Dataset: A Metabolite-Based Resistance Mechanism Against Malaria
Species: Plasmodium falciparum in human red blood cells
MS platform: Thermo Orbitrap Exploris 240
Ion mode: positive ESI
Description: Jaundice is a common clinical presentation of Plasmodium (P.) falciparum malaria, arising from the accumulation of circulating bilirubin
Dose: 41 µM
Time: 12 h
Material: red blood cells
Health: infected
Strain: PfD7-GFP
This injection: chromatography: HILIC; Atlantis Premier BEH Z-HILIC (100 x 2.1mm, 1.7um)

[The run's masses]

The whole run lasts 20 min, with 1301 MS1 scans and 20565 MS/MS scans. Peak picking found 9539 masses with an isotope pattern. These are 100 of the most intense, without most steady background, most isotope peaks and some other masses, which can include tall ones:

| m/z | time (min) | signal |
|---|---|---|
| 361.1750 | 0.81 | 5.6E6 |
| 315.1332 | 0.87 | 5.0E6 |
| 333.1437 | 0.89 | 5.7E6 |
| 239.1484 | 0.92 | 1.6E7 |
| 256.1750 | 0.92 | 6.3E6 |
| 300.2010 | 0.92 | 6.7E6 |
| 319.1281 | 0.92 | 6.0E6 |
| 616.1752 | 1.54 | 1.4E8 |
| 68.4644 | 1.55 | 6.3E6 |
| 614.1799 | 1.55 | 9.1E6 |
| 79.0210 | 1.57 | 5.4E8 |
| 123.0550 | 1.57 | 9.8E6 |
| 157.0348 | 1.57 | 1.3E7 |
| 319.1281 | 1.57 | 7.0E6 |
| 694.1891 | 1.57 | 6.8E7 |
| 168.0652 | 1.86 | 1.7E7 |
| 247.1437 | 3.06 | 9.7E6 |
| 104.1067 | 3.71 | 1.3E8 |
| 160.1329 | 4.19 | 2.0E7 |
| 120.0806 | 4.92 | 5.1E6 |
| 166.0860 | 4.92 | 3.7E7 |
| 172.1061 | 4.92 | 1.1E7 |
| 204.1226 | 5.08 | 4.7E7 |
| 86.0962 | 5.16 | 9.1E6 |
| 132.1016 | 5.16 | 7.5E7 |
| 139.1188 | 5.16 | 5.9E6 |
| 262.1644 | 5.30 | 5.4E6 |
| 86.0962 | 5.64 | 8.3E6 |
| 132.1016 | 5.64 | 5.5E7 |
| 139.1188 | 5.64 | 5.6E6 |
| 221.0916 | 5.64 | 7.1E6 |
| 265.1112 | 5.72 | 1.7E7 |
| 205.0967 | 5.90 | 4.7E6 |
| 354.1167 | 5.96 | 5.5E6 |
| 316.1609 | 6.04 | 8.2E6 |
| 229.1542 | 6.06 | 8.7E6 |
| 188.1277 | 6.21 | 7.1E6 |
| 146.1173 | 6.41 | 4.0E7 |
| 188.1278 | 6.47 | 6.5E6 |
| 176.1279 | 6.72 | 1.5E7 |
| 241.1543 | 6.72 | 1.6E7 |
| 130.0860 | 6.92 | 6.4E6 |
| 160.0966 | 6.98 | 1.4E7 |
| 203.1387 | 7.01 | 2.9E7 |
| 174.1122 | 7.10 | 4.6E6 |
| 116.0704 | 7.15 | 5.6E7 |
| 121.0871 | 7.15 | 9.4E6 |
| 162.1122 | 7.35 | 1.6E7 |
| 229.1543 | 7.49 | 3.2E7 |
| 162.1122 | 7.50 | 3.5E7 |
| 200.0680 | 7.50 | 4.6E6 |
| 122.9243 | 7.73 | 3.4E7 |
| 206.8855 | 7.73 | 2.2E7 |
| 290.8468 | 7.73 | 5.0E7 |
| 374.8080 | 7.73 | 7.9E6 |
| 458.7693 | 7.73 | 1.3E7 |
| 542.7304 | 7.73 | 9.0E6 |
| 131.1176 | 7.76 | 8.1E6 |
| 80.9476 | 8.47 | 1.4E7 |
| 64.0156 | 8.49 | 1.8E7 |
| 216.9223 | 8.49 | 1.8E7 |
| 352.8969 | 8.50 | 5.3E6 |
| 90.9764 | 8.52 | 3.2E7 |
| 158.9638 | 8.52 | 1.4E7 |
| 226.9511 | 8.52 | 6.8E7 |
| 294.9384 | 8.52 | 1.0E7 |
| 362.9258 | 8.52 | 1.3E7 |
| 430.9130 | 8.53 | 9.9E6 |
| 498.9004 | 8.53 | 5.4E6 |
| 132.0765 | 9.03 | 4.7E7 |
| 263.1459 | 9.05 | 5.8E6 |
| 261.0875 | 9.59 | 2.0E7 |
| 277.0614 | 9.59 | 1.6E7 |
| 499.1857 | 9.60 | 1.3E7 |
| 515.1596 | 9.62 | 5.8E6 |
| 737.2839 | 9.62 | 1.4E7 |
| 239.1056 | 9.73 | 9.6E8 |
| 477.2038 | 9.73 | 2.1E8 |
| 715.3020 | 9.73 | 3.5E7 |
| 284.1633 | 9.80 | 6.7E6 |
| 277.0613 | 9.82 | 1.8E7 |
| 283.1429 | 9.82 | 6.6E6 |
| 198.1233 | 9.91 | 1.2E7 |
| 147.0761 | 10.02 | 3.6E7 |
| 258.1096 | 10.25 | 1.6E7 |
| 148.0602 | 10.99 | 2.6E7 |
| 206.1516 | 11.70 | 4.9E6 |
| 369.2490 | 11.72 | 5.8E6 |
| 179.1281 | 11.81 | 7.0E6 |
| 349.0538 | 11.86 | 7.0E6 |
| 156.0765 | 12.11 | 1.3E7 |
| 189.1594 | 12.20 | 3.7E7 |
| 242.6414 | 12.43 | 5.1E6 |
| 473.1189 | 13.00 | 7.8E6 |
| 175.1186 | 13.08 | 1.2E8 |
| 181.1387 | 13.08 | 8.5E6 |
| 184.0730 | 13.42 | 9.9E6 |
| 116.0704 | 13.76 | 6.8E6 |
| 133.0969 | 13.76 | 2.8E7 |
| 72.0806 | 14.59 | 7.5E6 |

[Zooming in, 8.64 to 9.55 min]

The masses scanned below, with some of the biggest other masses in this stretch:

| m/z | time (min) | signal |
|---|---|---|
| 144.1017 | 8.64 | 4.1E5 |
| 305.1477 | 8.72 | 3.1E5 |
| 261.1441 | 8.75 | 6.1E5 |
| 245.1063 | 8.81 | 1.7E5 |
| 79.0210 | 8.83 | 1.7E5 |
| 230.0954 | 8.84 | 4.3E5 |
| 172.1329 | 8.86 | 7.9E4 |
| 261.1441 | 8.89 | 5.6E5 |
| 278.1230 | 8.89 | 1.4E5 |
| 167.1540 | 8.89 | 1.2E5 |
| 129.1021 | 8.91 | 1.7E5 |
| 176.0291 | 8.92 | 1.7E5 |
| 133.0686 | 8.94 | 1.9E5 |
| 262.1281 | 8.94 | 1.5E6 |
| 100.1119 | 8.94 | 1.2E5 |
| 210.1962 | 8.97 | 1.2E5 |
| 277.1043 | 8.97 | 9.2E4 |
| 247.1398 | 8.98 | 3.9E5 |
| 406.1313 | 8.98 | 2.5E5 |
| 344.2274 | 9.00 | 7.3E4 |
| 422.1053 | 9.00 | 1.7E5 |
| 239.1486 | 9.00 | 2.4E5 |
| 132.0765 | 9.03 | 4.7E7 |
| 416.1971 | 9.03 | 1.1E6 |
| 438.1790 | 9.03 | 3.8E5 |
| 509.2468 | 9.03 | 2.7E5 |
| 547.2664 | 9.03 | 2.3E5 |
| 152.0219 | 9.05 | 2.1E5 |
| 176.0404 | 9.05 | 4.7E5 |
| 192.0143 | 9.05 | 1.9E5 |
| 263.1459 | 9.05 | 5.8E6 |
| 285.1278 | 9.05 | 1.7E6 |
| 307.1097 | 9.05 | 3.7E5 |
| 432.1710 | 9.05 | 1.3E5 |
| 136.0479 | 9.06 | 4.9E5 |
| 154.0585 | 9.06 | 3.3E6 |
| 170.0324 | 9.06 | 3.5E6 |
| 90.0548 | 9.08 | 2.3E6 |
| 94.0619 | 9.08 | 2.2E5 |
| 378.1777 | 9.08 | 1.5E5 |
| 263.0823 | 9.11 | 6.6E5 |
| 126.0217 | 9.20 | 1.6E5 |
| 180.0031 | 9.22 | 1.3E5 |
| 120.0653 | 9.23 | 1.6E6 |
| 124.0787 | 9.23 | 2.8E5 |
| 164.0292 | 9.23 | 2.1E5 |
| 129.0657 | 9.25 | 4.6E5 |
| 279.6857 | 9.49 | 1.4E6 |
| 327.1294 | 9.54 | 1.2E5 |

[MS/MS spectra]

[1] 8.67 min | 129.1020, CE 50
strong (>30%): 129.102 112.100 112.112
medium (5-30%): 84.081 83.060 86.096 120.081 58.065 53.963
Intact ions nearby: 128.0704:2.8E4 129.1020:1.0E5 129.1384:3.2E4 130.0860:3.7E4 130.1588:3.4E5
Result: The ion is C6H13N2O+.
Possible structures for C6H12N2O [M+H]+ (probability):
- 1-oxido-4-aza-1-azoniabicyclo[2.2.2]octane, [O-][N+]12CCN(CC1)CC2 (0.21)
- 6-hydroxy-1,6-diazabicyclo[3.2.1]octane, ON1CN2CCCC1C2 (0.04)
- other (0.75)
Annotated peaks:
- 58.065: C3H8N+ (C3H5NO lost)
- 83.060: C4H7N2+ (C2H6O lost)
- 84.081: C5H10N+ (CH3NO lost)
- 86.096: C5H12N+ (HNCO lost)
- 129.102: C6H13N2O+ precursor

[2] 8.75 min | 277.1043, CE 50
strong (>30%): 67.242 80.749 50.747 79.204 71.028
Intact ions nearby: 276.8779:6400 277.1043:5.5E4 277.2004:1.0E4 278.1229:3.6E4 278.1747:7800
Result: The ion is C10H22KO6+. This ion alone may not settle the call. Much of the strong signal is not assigned to this ion.

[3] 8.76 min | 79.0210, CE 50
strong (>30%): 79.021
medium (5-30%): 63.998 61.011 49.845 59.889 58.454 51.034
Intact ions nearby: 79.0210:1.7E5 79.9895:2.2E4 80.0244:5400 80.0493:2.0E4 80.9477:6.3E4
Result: Likely Dimethyl sulfoxide, C[S+](C)[O-] or a close isomer (C2H6OS, [M+H]+).
Possible structures for C2H6OS [M+H]+ (probability):
- Dimethyl sulfoxide, C[S+](C)[O-] (0.48)
- 2-Mercaptoethanol, OCCS (0.13)
- other (0.39)
Annotated peaks:
- 61.011: C2H5S+ (H2O lost)
- 79.021: C2H7OS+ precursor

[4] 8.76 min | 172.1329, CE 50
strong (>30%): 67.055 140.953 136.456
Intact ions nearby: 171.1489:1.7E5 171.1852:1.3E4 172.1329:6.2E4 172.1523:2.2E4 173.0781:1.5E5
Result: The ion is C9H18NO2+. This scan alone may not settle the call. Much of the strong signal is not assigned to this ion.

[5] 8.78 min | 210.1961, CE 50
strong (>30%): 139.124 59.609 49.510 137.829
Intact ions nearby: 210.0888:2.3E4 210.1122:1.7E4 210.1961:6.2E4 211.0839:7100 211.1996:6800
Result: Ion formula probably C12H24N3+. This scan alone may not settle the call. Much of the strong signal is not assigned to this ion.

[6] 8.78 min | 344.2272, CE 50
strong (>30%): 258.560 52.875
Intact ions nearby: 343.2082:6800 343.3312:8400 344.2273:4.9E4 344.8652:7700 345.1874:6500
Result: Ion formula probably C14H34NO8+. This scan alone may not settle the call. Much of the strong signal is not assigned to this ion.

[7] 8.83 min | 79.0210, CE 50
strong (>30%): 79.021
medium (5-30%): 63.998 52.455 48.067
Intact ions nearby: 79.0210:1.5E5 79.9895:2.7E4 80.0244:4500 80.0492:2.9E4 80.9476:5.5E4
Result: The ion is C2H7OS+. This scan alone may not settle the call.
Possible structures for C2H6OS [M+H]+ (probability):
- Dimethyl sulfoxide, C[S+](C)[O-] (0.18)
- 2-Mercaptoethanol, OCCS (0.03)
- other (0.79)

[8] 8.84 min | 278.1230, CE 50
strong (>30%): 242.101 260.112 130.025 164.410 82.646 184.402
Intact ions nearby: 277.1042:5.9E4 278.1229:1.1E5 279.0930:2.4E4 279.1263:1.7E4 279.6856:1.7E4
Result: The ion is C11H20NO7+.
Possible structures for C11H19NO7 [M+H]+ (probability):
- CC(=O)NC1CCC(O)(C(=O)O)OC1CC(O)CO (0.10)
- other (0.90)
Annotated peaks:
- 242.101: C11H16NO5+ (2 H2O lost)
- 260.112: C11H18NO6+ (H2O lost)

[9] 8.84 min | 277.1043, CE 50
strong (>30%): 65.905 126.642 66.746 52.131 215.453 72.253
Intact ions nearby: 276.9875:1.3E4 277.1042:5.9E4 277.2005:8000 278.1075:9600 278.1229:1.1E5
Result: Ion formula probably C10H22KO6+. This ion alone may not settle the call. Much of the strong signal is not assigned to this ion.

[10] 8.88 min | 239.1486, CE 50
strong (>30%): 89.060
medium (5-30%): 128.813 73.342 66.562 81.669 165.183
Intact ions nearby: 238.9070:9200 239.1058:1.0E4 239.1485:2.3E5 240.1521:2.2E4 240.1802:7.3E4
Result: The ion is C10H23O6+. This scan alone may not settle the call. Much of the strong signal is not assigned to this ion.

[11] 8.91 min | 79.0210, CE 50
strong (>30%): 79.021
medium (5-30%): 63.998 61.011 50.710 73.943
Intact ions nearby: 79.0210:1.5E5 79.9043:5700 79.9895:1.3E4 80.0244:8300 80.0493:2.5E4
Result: Tentatively Dimethyl sulfoxide, C[S+](C)[O-] or a related isomer (C2H6OS, [M+H]+).
Possible structures for C2H6OS [M+H]+ (probability):
- Dimethyl sulfoxide, C[S+](C)[O-] (0.43)
- 2-Mercaptoethanol, OCCS (0.09)
- 1-sulfanylethanol, CC(O)S (0.08)
- other (0.40)
Annotated peaks:
- 61.011: C2H5S+ (H2O lost)
- 79.021: C2H7OS+ precursor

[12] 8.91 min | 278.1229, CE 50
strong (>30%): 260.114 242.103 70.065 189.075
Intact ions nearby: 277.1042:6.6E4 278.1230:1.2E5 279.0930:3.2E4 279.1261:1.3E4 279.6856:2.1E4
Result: Ion formula probably C11H20NO7+.
Possible structures for C11H19NO7 [M+H]+ (probability):
- O=CC(O)C(O)C(O)C(O)COC(=O)C1CCCN1 (0.18)
- O=C(OCC1OC(O)C(O)C(O)C1O)C1CCCN1 (0.05)
- O=C(OCC1(O)OC(CO)C(O)C1O)C1CCCN1 (0.04)
- O=C(OC1C(O)OC(CO)C(O)C1O)C1CCCN1 (0.03)
- N-(1-Deoxy-1-fructosyl)proline, O=C(O)C1CCCN1CC1(O)OC(CO)C(O)C1O (0.03)
- other (0.67)
Annotated peaks:
- 70.065: C4H8N+
- 189.075: C8H13O5+ (C3H7NO2 lost)
- 242.103: C11H16NO5+ (2 H2O lost)

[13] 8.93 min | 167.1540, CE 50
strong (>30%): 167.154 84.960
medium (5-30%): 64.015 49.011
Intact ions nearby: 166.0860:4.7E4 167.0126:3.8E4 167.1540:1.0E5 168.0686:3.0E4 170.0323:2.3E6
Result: Ion formula probably C10H19N2+.

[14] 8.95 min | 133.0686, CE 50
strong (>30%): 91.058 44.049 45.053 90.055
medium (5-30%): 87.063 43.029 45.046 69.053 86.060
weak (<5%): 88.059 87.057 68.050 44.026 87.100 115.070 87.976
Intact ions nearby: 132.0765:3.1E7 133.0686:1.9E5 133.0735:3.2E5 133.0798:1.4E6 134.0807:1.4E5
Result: The ion is C5H10NO3+. The selected precursor is its M+1 isotope peak. The spectrum may be mixed.

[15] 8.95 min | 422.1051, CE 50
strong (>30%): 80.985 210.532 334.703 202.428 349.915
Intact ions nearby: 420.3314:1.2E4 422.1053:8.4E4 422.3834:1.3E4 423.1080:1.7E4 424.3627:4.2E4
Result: The ion is C14H25KNO11+. This ion alone may not settle the call. Much of the strong signal is not assigned to this ion.

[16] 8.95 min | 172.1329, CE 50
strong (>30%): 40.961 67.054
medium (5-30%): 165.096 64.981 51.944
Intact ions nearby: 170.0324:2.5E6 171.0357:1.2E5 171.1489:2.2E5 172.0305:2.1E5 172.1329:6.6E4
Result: The ion is C9H18NO2+. Much of the strong signal is not assigned to this ion. The spectrum may be mixed.

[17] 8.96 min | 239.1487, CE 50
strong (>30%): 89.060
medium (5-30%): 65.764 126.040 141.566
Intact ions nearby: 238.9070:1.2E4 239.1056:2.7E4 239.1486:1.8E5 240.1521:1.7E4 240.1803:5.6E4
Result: The ion is C10H23O6+. This scan alone may not settle the call.
Possible structures for C10H22O6 [M+H]+ (probability):
- pentaethylene glycol, OCCOCCOCCOCCOCCO (0.26)
- other (0.74)
Annotated peaks:
- 89.060: C4H9O2+

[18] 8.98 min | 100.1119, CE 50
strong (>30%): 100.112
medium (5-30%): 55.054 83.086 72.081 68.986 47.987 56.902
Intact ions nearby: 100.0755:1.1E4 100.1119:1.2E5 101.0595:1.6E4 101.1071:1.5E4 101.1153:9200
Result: Likely formula C6H13N ([M+H]+, ion C6H14N+). Likely class: Organonitrogen compounds.
Possible structures for C6H13N [M+H]+ (probability):
- Cyclohexylamine, NC1CCCCC1 (0.31)
- other (0.69)
Annotated peaks:
- 55.054: C4H7+ (C2H7N lost)
- 72.081: C4H10N+ (C2H4 lost)
- 83.086: C6H11+ (NH3 lost)
- 100.112: C6H14N+ precursor

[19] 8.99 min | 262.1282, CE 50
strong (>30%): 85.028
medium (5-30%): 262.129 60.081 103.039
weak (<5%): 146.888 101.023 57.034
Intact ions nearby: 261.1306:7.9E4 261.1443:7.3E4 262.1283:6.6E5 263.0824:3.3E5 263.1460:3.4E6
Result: [M+H]+ of CAR 4:1;O2, C11H19NO6; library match, given at the level the spectrum supports. (acylcarnitine).
Annotated peaks:
- 57.034: C3H5O+
- 60.081: C3H10N+
- 85.028: C4H5O2+
- 101.023: C4H5O3+
- 103.039: C4H7O3+
- 262.129: C11H20NO6+ precursor

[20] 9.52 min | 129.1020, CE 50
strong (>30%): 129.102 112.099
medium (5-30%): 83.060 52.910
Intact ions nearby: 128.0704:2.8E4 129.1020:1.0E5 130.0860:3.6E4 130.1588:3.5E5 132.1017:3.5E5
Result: Likely formula C6H12N2O ([M+H]+, ion C6H13N2O+).
Possible structures for C6H12N2O [M+H]+ (probability):
- N-(3,4,5,6-tetrahydro-2H-azepin-7-yl)hydroxylamine, ONC1=NCCCCC1 (0.37)
- other (0.63)
Annotated peaks:
- 83.060: C4H7N2+ (C2H6O lost)
- 129.102: C6H13N2O+ precursor

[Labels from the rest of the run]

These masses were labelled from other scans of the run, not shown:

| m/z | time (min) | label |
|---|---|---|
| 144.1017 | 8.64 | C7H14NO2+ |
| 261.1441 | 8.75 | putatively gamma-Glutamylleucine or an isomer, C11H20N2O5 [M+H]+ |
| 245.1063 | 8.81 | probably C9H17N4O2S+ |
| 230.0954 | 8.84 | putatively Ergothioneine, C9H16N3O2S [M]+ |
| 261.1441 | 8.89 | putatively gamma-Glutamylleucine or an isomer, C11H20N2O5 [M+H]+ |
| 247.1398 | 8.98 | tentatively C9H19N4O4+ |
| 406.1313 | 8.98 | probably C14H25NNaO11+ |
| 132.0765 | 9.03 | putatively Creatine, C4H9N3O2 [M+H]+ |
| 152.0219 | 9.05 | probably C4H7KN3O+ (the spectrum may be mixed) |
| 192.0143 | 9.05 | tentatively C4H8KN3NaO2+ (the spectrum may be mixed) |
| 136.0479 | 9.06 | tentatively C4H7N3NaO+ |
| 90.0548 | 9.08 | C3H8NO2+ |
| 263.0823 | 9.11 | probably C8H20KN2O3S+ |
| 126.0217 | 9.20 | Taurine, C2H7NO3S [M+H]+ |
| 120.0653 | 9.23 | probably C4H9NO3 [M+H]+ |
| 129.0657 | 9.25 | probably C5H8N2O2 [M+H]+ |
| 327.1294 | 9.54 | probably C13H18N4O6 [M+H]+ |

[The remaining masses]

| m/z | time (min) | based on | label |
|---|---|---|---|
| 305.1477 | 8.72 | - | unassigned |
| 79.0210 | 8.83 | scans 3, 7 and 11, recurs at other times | likely Dimethyl sulfoxide or an isomer, C2H6OS [M+H]+, usually a lab contaminant (perhaps background, or a peak's tail) |
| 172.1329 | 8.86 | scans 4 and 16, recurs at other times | probably C9H18NO2+ (the spectrum may be mixed) (perhaps background, or a peak's tail) |
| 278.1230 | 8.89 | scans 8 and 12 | C11H20NO7+ |
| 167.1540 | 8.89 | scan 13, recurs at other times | tentatively C10H19N2+ (perhaps background, or a peak's tail) |
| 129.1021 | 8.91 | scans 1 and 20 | probably C6H12N2O [M+H]+ |
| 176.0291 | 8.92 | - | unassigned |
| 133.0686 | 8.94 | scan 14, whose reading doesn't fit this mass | unassigned |
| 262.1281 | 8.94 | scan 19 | putatively CAR 4:1;O2, C11H19NO6 [M+H]+ |
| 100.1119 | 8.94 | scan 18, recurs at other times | probably C6H13N [M+H]+ (perhaps background, or a peak's tail) |
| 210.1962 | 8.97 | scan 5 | tentatively C12H24N3+ (the spectrum may be mixed) |
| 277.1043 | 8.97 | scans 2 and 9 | probably C10H22KO6+ (the spectrum may be mixed) |
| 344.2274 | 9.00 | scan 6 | tentatively C14H34NO8+ (the spectrum may be mixed) |
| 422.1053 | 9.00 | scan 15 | probably C14H25KNO11+ (the spectrum may be mixed) |
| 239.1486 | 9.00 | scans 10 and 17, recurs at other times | probably C10H23O6+ (the spectrum may be mixed) (perhaps background, or a peak's tail) |
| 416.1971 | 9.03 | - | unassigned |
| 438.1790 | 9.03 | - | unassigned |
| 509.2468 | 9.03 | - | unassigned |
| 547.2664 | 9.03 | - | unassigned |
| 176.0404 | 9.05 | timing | probably [M+2Na-H]+ of the molecule that gives 132.0765 (putatively Creatine) |
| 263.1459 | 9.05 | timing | probably [2M+H]+ of the molecule that gives 132.0765 (putatively Creatine) |
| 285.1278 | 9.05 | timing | probably [2M+Na]+ of the molecule that gives 132.0765 (putatively Creatine) |
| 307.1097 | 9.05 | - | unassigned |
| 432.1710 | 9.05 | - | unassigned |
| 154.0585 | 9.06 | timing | probably [M+Na]+ of the molecule that gives 132.0765 (putatively Creatine) |
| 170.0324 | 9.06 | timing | probably [M+K]+ of the molecule that gives 132.0765 (putatively Creatine) |
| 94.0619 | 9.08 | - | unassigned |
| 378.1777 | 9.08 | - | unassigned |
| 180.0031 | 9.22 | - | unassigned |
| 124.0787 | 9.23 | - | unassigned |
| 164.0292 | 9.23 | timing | probably [M+2Na-H]+ of the molecule that gives 120.0653 (C4H9NO3) |
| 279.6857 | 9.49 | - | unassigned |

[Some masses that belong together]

- At 9.03 min, 6 masses probably come from one molecule, putatively Creatine (C4H9N3O2): 132.0765 [M+H]+, 154.0585 [M+Na]+, 170.0324 [M+K]+, 176.0404 [M+2Na-H]+, 263.1459 [2M+H]+ and 285.1278 [2M+Na]+.
- At 9.23 min, 2 masses probably come from one molecule, C4H9NO3: 120.0653 [M+H]+ and 164.0292 [M+2Na-H]+.